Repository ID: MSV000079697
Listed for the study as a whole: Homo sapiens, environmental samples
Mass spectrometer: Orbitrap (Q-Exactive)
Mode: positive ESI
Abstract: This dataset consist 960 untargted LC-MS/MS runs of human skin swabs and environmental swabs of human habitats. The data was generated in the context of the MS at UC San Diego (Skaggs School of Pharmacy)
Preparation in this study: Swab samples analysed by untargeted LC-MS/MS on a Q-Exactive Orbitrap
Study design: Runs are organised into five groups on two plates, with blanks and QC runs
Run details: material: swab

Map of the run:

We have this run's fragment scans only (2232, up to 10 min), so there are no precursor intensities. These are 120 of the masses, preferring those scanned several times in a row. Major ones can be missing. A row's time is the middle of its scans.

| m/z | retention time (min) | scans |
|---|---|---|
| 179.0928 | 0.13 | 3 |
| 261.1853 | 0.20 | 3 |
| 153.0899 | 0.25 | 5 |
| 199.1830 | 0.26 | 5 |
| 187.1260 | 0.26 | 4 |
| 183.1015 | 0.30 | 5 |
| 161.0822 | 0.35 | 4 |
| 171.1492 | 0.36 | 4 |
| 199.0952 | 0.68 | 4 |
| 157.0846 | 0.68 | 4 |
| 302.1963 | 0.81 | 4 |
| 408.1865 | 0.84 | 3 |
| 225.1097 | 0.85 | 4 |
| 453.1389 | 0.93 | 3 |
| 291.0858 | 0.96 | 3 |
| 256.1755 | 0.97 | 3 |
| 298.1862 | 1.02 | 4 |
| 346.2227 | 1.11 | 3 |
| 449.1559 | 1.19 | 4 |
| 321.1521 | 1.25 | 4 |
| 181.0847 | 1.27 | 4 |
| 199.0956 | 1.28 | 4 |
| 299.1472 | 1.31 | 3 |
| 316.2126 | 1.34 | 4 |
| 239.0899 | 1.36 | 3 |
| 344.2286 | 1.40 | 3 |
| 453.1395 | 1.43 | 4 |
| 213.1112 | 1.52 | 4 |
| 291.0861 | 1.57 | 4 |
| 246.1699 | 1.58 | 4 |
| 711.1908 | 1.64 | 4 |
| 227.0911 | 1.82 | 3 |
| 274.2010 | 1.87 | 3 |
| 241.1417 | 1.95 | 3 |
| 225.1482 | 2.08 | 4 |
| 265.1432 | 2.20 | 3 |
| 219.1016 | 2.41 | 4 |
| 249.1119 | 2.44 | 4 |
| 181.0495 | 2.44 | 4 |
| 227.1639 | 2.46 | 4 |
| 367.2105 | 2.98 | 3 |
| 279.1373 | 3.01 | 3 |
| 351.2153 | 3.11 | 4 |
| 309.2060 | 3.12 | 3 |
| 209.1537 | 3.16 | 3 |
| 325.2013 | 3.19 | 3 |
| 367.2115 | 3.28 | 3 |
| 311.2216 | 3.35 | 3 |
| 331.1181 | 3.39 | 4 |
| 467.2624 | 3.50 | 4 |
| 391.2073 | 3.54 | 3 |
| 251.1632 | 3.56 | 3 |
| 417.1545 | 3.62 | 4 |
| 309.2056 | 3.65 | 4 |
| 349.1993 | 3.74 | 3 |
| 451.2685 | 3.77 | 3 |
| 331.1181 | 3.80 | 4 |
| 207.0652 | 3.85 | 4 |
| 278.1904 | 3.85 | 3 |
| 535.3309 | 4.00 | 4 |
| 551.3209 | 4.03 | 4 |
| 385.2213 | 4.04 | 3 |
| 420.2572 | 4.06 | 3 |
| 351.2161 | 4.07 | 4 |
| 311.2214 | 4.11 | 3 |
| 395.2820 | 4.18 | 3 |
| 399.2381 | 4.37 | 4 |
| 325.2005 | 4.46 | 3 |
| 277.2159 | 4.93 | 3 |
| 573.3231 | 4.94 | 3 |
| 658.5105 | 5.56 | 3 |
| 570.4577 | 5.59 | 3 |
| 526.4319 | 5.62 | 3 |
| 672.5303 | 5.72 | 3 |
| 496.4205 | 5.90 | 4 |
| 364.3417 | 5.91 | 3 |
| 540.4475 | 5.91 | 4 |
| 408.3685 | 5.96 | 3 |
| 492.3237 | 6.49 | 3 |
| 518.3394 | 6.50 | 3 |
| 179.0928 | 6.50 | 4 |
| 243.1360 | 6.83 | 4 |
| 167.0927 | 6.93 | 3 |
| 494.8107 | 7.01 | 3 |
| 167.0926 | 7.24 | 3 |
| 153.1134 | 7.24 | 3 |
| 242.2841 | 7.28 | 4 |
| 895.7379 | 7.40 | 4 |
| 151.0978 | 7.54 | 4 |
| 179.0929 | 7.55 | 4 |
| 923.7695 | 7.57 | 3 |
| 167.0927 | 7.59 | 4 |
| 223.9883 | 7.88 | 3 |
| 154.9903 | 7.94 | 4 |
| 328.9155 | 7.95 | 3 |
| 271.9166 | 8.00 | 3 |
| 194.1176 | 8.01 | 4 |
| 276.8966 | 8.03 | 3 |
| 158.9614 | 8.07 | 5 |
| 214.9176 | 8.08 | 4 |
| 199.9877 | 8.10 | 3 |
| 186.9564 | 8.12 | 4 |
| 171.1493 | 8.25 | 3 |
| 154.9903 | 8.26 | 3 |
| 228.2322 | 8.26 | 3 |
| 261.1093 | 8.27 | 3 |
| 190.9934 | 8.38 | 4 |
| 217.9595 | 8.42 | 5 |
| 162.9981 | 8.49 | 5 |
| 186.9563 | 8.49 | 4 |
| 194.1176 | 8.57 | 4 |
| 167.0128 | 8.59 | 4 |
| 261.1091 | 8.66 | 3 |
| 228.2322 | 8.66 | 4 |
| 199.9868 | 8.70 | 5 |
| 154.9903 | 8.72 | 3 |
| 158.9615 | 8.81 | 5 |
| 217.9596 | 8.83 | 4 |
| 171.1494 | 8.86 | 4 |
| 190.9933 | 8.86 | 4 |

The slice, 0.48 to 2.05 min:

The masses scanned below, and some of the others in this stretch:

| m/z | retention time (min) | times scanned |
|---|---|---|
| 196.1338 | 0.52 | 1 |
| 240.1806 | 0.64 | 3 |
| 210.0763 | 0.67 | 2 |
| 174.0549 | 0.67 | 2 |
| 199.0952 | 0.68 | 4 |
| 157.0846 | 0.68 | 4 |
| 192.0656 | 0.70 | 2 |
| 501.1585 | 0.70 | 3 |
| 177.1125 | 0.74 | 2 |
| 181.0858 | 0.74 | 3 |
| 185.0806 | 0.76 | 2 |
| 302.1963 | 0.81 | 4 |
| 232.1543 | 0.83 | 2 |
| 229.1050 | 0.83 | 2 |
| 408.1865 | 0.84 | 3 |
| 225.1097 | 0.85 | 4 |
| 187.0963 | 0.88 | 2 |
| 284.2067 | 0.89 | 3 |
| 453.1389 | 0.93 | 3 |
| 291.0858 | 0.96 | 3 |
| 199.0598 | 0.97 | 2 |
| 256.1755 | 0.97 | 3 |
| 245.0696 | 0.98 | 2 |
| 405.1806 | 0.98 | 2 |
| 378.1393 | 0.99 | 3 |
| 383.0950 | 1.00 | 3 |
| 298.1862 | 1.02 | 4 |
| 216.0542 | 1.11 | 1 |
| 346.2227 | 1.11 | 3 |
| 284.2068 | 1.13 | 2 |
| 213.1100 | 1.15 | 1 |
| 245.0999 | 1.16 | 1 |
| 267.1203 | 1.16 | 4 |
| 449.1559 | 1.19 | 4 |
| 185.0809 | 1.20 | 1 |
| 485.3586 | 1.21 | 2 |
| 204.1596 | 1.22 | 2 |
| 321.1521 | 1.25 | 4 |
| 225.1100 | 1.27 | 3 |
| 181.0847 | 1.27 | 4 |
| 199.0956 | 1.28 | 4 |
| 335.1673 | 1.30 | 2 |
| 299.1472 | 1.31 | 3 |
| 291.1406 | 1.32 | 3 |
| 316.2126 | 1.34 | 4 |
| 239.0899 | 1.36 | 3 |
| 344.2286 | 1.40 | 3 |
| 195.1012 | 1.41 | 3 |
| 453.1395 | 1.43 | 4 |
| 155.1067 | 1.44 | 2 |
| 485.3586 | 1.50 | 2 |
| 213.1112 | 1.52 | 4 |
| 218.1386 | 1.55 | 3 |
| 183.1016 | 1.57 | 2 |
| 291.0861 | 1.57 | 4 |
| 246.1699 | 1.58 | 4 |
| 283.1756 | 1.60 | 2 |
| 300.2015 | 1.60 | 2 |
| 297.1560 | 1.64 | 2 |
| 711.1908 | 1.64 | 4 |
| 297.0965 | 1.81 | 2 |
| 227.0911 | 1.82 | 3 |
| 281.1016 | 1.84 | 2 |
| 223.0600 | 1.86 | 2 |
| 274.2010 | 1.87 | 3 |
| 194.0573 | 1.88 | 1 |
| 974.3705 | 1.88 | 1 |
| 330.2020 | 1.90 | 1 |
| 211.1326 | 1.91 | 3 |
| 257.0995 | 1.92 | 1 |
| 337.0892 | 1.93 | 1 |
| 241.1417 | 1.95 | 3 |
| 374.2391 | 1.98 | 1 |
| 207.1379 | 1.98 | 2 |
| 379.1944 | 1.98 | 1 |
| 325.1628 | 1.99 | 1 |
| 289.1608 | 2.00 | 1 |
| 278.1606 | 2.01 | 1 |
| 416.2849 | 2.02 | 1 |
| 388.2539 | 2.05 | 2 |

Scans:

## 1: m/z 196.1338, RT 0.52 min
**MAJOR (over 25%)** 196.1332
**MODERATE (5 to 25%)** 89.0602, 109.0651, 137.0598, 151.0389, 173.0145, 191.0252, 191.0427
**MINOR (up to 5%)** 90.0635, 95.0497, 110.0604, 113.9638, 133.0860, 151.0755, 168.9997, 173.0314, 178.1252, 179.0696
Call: The ion is C11H18NO2+.

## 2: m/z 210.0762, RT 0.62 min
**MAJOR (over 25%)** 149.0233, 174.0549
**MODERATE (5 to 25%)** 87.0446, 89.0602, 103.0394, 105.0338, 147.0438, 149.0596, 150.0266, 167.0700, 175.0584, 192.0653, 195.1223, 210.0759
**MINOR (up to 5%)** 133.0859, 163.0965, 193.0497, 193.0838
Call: The ion is C10H12NO4+.
Peaks:
m/z 210.0759 precursor
m/z 193.0497 C10H9O4+
m/z 192.0653 C10H10NO3+
m/z 174.0549 C10H8NO2+
m/z 167.0700 C9H11O3+
m/z 149.0596 C9H9O2+
m/z 149.0233 C8H5O3+
m/z 147.0438 C9H7O2+
m/z 105.0338 C7H5O+
m/z 103.0394 C4H7O3+
m/z 89.0602 C4H9O2+
m/z 87.0446 C4H7O2+

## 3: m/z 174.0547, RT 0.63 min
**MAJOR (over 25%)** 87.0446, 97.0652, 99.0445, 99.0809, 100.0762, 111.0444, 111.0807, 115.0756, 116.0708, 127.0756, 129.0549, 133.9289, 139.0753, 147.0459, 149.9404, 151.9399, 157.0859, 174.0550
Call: The ion is C10H8NO2+. Another ion of the same compound would help confirm this. Much of the strong signal is not assigned to this ion.

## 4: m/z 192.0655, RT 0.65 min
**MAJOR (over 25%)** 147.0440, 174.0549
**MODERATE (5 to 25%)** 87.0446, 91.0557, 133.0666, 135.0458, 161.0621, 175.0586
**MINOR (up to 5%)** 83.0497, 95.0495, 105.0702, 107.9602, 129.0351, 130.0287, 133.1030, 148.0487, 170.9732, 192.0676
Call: Likely formula C10H9NO3 ([M+H]+, ion C10H10NO3+). Class: Isoindoles and derivatives.
Chance of each structure for C10H9NO3 [M+H]+:
0.42 2-(2-hydroxyethyl)isoindole-1,3-dione, O=C1c2ccccc2C(=O)N1CCO
0.21 3-(2-hydroxyethylimino)-2-benzofuran-1-one, O=C1OC(=NCCO)c2ccccc21
0.37 none of these
Peaks:
m/z 192.0676 precursor
m/z 174.0549 C10H8NO2+
m/z 147.0440 C9H7O2+
m/z 105.0702 C8H9+
m/z 87.0446 C4H7O2+

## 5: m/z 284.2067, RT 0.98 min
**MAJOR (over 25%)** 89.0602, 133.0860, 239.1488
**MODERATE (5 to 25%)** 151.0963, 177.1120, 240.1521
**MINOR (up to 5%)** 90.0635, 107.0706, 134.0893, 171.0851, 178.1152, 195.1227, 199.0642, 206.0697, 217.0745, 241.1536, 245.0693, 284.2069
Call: Tentatively 3,6,9,12,15-Pentaoxaheptadecan-1-ol, CCOCCOCCOCCOCCOCCO (C12H26O6, [M+NH4]+). Class: Organooxygen compounds.
Chance of each structure for C12H26O6 [M+NH4]+:
0.55 3,6,9,12,15-Pentaoxaheptadecan-1-ol, CCOCCOCCOCCOCCOCCO
0.45 none of these
Peaks:
m/z 284.2069 precursor
m/z 239.1488 C10H23O6+
m/z 151.0963 C6H15O4+
m/z 133.0860 C6H13O3+
m/z 89.0602 C4H9O2+

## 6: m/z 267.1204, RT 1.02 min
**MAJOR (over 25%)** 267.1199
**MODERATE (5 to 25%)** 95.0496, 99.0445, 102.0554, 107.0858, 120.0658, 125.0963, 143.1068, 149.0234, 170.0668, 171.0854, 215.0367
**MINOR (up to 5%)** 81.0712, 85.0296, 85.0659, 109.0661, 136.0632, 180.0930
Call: Ion formula probably C12H20NaO5+. A better scan would help confirm this.

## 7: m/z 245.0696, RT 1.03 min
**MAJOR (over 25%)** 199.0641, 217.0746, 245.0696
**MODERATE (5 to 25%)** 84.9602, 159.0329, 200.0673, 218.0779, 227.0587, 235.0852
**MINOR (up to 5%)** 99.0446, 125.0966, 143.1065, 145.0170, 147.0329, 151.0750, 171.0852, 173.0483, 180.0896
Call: Likely metal adduct ion.

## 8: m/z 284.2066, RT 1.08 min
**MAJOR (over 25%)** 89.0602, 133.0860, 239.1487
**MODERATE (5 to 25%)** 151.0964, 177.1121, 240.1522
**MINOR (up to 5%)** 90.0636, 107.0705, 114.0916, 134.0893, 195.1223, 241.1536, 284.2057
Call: Tentatively 3,6,9,12,15-Pentaoxaheptadecan-1-ol, CCOCCOCCOCCOCCOCCO (C12H26O6, [M+NH4]+). Class: Organooxygen compounds.
Chance of each structure for C12H26O6 [M+NH4]+:
0.55 3,6,9,12,15-Pentaoxaheptadecan-1-ol, CCOCCOCCOCCOCCOCCO
0.45 none of these
Peaks:
m/z 284.2057 precursor
m/z 239.1487 C10H23O6+
m/z 195.1223 C8H19O5+
m/z 151.0964 C6H15O4+
m/z 133.0860 C6H13O3+
m/z 89.0602 C4H9O2+

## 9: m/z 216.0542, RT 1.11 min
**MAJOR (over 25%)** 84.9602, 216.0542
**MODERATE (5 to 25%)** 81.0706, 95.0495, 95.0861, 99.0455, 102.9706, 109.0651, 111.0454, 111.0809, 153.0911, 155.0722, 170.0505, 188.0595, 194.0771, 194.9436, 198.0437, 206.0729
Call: Neutral losses: H2O to 198.0437, CO to 188.0595. Low-mass fragments fit 111.0809 C7H11O+, 109.0651 C7H9O+, 95.0495 C6H7O+, 81.0706 C6H9+. No confident formula. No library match.

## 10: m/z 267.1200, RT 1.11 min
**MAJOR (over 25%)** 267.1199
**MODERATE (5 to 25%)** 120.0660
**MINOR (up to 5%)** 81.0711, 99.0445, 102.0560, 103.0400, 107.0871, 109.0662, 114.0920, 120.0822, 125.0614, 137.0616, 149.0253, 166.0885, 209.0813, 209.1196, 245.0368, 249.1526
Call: Low-mass fragments fit 120.0660 C4H10NO3+, 99.0445 C5H7O2+. No confident formula. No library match.

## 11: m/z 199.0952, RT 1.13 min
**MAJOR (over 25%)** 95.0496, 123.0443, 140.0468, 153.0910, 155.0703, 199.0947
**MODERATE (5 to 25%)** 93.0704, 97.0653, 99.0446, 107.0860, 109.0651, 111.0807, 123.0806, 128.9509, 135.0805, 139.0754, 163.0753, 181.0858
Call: Neutral losses: H2O to 181.0858, 2 H2O to 163.0753, CH2O2 to 153.0910, C2H4O2 to 139.0754. Low-mass fragments fit 155.0703 C8H11O3+, 123.0443 C7H7O2+, 111.0807 C7H11O+, 109.0651 C7H9O+, 107.0860 C8H11+, 99.0446 C5H7O2+, 97.0653 C6H9O+, 95.0496 C6H7O+, 93.0704 C7H9+. No confident formula. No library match.

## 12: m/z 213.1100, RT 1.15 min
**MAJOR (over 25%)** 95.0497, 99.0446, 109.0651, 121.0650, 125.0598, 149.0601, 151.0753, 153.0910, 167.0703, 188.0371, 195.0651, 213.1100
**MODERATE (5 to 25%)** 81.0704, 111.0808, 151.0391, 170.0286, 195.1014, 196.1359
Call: Ion formula probably C9H18NaO4+. The call may need more than this one scan.

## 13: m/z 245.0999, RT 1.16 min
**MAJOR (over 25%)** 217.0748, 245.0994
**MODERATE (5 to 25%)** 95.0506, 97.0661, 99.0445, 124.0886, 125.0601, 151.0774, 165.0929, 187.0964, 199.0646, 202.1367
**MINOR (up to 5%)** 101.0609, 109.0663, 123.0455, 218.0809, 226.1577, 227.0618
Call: The ion is C9H18NaO6+. Another ion of the same compound would help confirm this.

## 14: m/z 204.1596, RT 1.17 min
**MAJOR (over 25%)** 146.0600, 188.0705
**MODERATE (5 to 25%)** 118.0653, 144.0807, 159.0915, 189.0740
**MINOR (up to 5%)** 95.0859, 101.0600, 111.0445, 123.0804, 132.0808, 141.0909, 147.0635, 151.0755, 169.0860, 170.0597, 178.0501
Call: Ion formula probably C10H22NO3+. A better scan would help confirm this. Much of the strong signal is not assigned to this ion.

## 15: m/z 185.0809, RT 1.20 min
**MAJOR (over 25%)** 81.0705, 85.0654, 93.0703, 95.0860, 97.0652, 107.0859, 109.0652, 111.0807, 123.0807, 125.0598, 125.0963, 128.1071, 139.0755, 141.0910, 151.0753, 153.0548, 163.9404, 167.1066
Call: Likely formula C9H12O4 ([M+H]+, ion C9H13O4+).
Peaks:
m/z 153.0548 C8H9O3+
m/z 141.0910 C8H13O2+
m/z 139.0755 C8H11O2+
m/z 125.0598 C7H9O2+
m/z 111.0807 C7H11O+
m/z 109.0652 C7H9O+
m/z 107.0859 C8H11+
m/z 97.0652 C6H9O+
m/z 95.0860 C7H11+
m/z 93.0703 C7H9+
m/z 85.0654 C5H9O+
m/z 81.0705 C6H9+

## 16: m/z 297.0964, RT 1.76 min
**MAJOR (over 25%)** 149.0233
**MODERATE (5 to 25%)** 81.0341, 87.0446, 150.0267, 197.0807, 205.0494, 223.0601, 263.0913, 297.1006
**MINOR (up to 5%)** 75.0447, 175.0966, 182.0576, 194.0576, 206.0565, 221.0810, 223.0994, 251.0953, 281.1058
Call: The ion is C14H17O7+. Class: Benzene and substituted derivatives.
Peaks:
m/z 297.1006 precursor
m/z 223.0601 C11H11O5+
m/z 221.0810 C12H13O4+
m/z 205.0494 C11H9O4+
m/z 197.0807 C10H13O4+
m/z 149.0233 C8H5O3+
m/z 87.0446 C4H7O2+
m/z 81.0341 C5H5O+

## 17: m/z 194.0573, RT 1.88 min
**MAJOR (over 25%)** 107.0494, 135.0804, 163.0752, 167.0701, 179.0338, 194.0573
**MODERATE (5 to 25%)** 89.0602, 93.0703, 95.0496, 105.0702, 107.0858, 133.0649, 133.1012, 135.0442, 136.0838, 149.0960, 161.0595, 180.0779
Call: Low-mass fragments fit 95.0496 C6H7O+, 89.0602 C4H9O2+. No confident formula. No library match.

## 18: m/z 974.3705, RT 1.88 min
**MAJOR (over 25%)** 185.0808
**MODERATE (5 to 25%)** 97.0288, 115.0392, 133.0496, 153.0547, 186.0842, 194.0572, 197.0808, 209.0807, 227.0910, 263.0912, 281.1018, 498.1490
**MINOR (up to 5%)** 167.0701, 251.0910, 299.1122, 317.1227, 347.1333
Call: Ion formula probably C40H64NO26+.
Peaks:
m/z 498.1490 C36H20NO2+
m/z 317.1227 C14H21O8+
m/z 299.1122 C14H19O7+
m/z 281.1018 C14H17O6+
m/z 263.0912 C14H15O5+
m/z 251.0910 C13H15O5+
m/z 227.0910 C11H15O5+
m/z 209.0807 C11H13O4+
m/z 197.0808 C10H13O4+
m/z 185.0808 C9H13O4+
m/z 167.0701 C9H11O3+
m/z 153.0547 C8H9O3+
m/z 133.0496 C5H9O4+
m/z 115.0392 C5H7O3+
m/z 97.0288 C5H5O2+

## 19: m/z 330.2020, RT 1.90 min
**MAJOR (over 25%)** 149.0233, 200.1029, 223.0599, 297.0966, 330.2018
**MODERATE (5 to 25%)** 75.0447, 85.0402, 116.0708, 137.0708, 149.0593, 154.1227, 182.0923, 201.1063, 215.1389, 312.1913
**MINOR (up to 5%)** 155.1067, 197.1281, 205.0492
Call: Ion formula probably C15H28N3O5+. A better scan would help confirm this.
Peaks:
m/z 330.2018 precursor
m/z 312.1913 C15H26N3O4+
m/z 215.1389 C10H19N2O3+
m/z 200.1029 C8H14N3O3+
m/z 197.1281 C10H17N2O2+
m/z 182.0923 C8H12N3O2+
m/z 155.1067 C9H15O2+
m/z 154.1227 C9H16NO+
m/z 149.0593 C9H9O2+
m/z 149.0233 C8H5O3+
m/z 137.0708 C7H9N2O+
m/z 116.0708 C5H10NO2+
m/z 85.0402 C3H5N2O+
m/z 75.0447 C3H7O2+

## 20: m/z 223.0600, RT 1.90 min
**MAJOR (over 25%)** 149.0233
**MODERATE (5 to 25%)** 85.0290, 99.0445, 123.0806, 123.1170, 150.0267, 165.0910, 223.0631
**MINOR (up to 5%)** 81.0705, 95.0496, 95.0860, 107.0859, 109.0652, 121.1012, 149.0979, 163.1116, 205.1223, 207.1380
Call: Likely formula C11H10O5 ([M+H]+, ion C11H11O5+).
Chance of each structure for C11H10O5 [M+H]+:
0.08 2-(oxiran-2-ylmethoxycarbonyl)benzoic acid, O=C(O)c1ccccc1C(=O)OCC1CO1
0.06 4-hydroxy-4,5-dihydro-3H-2,6-benzodioxonine-1,7-dione, O=C1OCC(O)COC(=O)c2ccccc21
0.86 none of these
Peaks:
m/z 149.0233 C8H5O3+
m/z 99.0445 C5H7O2+
m/z 95.0496 C6H7O+
m/z 85.0290 C4H5O2+

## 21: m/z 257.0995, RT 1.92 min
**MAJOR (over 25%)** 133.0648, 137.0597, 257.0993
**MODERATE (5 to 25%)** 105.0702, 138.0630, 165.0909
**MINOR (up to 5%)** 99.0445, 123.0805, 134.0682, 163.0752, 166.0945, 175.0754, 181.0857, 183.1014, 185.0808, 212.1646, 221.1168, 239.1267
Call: Likely formula C10H18O6 ([M+Na]+, ion C10H18NaO6+). Another ion of the same compound would help confirm this.
Peaks:
m/z 257.0993 precursor
m/z 185.0808 C9H13O4+
m/z 183.1014 C10H15O3+
m/z 181.0857 C10H13O3+
m/z 165.0909 C10H13O2+
m/z 163.0752 C10H11O2+
m/z 137.0597 C8H9O2+
m/z 133.0648 C9H9O+
m/z 105.0702 C8H9+
m/z 99.0445 C5H7O2+

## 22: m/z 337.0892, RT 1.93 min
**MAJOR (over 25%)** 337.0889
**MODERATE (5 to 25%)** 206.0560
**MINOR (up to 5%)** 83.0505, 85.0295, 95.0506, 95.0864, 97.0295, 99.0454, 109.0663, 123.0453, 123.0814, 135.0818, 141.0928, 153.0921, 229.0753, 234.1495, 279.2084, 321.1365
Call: Ion formula probably C14H18NaO8+. The call may need more than this one scan.

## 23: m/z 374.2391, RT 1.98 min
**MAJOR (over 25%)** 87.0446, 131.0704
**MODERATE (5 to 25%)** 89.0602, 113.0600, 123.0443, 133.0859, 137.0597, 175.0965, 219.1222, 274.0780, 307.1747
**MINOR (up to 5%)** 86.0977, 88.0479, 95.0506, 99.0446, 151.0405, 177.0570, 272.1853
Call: Ion formula probably C15H36NO9+.
Chance of each structure for C15H32O9 [M+NH4]+:
0.41 COC(O)COCCOCCOCCOCCOCCOCCO
0.59 none of these
Peaks:
m/z 307.1747 C14H27O7+
m/z 272.1853 C14H26NO4+
m/z 175.0965 C8H15O4+
m/z 137.0597 C8H9O2+
m/z 133.0859 C6H13O3+
m/z 131.0704 C6H11O3+
m/z 123.0443 C7H7O2+
m/z 113.0600 C6H9O2+
m/z 89.0602 C4H9O2+
m/z 87.0446 C4H7O2+

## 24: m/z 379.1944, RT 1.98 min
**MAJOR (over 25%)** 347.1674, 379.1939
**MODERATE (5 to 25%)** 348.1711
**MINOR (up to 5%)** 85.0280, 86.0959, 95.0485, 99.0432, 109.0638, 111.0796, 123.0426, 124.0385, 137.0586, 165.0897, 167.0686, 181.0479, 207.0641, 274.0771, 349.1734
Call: Ion formula probably C22H24FN4O+.
Peaks:
m/z 379.1939 precursor
m/z 347.1674 C21H20FN4+

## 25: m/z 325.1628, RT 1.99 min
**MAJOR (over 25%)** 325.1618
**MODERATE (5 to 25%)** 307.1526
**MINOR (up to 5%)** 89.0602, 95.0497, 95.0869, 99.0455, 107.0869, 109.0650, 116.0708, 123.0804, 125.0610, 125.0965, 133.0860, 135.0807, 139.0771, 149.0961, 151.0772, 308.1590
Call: Ion formula probably C15H26NaO6+.
Peaks:
m/z 325.1618 precursor
m/z 307.1526 C15H24NaO5+
m/z 149.0961 C10H13O+
m/z 133.0860 C6H13O3+
m/z 109.0650 C7H9O+
m/z 95.0497 C6H7O+
m/z 89.0602 C4H9O2+

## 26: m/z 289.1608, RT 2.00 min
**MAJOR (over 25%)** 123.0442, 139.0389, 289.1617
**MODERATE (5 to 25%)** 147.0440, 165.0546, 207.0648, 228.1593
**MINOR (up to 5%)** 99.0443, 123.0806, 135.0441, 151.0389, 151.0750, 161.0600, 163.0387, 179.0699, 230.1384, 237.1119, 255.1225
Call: No confident formula. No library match.

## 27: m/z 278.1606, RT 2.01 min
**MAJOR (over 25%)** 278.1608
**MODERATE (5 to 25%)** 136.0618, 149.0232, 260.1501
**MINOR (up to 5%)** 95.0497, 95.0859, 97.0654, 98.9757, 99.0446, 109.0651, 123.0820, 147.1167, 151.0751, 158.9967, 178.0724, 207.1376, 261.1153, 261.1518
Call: Neutral losses: H2O to 260.1501. Low-mass fragments fit 136.0618 C5H6N5+, 99.0446 C5H7O2+, 97.0654 C6H9O+, 95.0859 C7H11+. Often a marker: 136.0618 (protonated adenine); isomers are possible. No confident formula. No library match.

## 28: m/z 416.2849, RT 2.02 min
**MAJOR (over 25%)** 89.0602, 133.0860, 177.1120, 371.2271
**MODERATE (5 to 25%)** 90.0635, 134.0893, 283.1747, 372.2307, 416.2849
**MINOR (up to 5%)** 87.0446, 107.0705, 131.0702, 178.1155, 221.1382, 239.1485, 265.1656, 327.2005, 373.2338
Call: Likely formula C18H38O9 ([M+NH4]+, ion C18H42NO9+). Class: Organooxygen compounds.
Chance of each structure for C18H38O9 [M+NH4]+:
0.41 3,6,9,12,15,18,21,24-octaoxahexacosan-1-ol, CCOCCOCCOCCOCCOCCOCCOCCOCCO
0.59 none of these
Peaks:
m/z 416.2849 precursor
m/z 371.2271 C16H35O9+
m/z 327.2005 C14H31O8+
m/z 283.1747 C12H27O7+
m/z 221.1382 C10H21O5+
m/z 177.1120 C8H17O4+
m/z 133.0860 C6H13O3+
m/z 89.0602 C4H9O2+
m/z 87.0446 C4H7O2+

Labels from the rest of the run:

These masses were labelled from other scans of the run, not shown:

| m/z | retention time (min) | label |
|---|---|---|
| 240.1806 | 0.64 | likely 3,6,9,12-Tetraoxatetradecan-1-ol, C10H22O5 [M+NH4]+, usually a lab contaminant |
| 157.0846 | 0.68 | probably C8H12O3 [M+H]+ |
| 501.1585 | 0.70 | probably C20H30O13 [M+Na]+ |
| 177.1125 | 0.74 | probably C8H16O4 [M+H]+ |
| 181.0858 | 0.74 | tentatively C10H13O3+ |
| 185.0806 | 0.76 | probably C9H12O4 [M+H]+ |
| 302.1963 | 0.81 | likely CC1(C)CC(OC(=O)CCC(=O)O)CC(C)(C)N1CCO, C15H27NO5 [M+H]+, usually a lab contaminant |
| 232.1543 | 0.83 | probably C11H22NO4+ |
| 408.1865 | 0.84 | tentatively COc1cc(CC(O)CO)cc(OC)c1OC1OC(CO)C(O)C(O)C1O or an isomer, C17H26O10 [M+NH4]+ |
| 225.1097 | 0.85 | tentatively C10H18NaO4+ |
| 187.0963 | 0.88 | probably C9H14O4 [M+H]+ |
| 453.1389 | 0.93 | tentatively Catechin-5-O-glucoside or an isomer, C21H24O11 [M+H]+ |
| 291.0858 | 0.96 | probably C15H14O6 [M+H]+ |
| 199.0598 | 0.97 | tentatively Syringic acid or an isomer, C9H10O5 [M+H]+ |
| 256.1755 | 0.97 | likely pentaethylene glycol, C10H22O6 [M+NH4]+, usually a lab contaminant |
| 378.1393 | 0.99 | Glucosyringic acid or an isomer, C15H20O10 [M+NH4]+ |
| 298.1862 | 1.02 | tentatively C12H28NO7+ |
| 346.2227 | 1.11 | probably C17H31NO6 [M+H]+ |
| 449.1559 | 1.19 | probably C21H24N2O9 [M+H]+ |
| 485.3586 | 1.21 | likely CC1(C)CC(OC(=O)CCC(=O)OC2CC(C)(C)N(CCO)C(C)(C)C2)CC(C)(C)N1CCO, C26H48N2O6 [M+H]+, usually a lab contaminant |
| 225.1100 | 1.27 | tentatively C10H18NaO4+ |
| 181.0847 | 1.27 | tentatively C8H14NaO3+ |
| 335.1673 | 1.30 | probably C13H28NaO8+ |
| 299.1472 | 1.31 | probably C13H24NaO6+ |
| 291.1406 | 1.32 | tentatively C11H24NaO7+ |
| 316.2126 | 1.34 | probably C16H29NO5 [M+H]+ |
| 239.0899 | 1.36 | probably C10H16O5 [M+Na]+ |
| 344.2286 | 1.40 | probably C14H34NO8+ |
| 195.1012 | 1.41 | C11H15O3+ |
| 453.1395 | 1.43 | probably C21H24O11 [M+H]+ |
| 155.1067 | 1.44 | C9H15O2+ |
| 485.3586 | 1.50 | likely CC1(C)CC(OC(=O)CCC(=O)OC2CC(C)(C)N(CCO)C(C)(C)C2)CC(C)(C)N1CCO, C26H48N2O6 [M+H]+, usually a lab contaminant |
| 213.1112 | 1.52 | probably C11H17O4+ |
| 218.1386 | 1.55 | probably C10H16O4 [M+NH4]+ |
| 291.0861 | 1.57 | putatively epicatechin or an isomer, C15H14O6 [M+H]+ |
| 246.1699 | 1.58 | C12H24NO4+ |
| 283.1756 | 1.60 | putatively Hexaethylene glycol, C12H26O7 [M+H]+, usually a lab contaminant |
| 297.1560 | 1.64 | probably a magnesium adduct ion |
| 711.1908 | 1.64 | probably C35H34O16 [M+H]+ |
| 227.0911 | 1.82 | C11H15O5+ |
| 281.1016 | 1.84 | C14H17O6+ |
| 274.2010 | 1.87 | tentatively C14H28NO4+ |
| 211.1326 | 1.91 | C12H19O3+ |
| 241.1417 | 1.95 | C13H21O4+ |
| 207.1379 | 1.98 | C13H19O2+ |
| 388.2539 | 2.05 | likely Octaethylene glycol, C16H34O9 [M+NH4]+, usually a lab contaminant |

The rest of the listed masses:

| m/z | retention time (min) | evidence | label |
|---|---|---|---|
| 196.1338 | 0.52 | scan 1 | probably C11H18NO2+ |
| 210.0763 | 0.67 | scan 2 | C10H12NO4+ |
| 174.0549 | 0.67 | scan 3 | probably C10H8NO2+ (the spectrum may be mixed) |
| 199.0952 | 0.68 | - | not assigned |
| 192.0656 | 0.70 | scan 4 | probably C10H9NO3 [M+H]+ |
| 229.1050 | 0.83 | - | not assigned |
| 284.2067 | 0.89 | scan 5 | tentatively 3,6,9,12,15-Pentaoxaheptadecan-1-ol, C12H26O6 [M+NH4]+, usually a lab contaminant |
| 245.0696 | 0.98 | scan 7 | probably a metal adduct ion |
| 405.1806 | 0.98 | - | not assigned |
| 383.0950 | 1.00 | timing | probably [M+Na]+ of the molecule that gives 378.1393 (Glucosyringic acid or an isomer) |
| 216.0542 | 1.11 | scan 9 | not assigned |
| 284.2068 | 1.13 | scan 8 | tentatively 3,6,9,12,15-Pentaoxaheptadecan-1-ol, C12H26O6 [M+NH4]+, usually a lab contaminant |
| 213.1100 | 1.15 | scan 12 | tentatively C9H18NaO4+ |
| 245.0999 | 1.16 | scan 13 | probably C9H18NaO6+ |
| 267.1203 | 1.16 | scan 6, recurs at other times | tentatively C12H20NaO5+ (perhaps background, or a peak's tail) |
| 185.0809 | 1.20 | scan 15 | probably C9H12O4 [M+H]+ |
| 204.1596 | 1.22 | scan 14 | tentatively C10H22NO3+ (the spectrum may be mixed) |
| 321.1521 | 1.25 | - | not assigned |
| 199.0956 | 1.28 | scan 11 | not assigned |
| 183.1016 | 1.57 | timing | probably [M+H-H2O]+ of the molecule that gives 218.1386 (C10H16O4) |
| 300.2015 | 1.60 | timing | probably [M+NH4]+ of the molecule that gives 283.1756 (putatively Hexaethylene glycol), usually a lab contaminant |
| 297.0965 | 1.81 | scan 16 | C14H17O7+ |
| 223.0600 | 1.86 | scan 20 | probably C11H10O5 [M+H]+ |
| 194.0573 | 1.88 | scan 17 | not assigned |
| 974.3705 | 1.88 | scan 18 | tentatively C40H64NO26+ |
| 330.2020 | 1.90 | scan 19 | tentatively C15H28N3O5+ |
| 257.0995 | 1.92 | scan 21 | probably C10H18O6 [M+Na]+ |
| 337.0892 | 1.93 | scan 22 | tentatively C14H18NaO8+ |
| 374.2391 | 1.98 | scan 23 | tentatively C15H36NO9+ |
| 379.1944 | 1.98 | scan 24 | tentatively C22H24FN4O+ |
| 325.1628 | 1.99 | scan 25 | tentatively C15H26NaO6+ |
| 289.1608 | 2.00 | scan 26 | not assigned |
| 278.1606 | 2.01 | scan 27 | not assigned |
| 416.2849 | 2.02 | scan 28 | probably C18H38O9 [M+NH4]+, in a PEG-type series, so probably a contaminant |

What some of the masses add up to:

- At 0.99 min, 2 masses probably come from one molecule, Glucosyringic acid or an isomer (C15H20O10): 378.1393 [M+NH4]+ and 383.0950 [M+Na]+.
- At 1.55 min, 2 masses probably come from one molecule, C10H16O4: 218.1386 [M+NH4]+ and 183.1016 [M+H-H2O]+.
- At 1.60 min, 2 masses probably come from one molecule, putatively Hexaethylene glycol (C12H26O7), usually a lab contaminant: 283.1756 [M+H]+ and 300.2015 [M+NH4]+.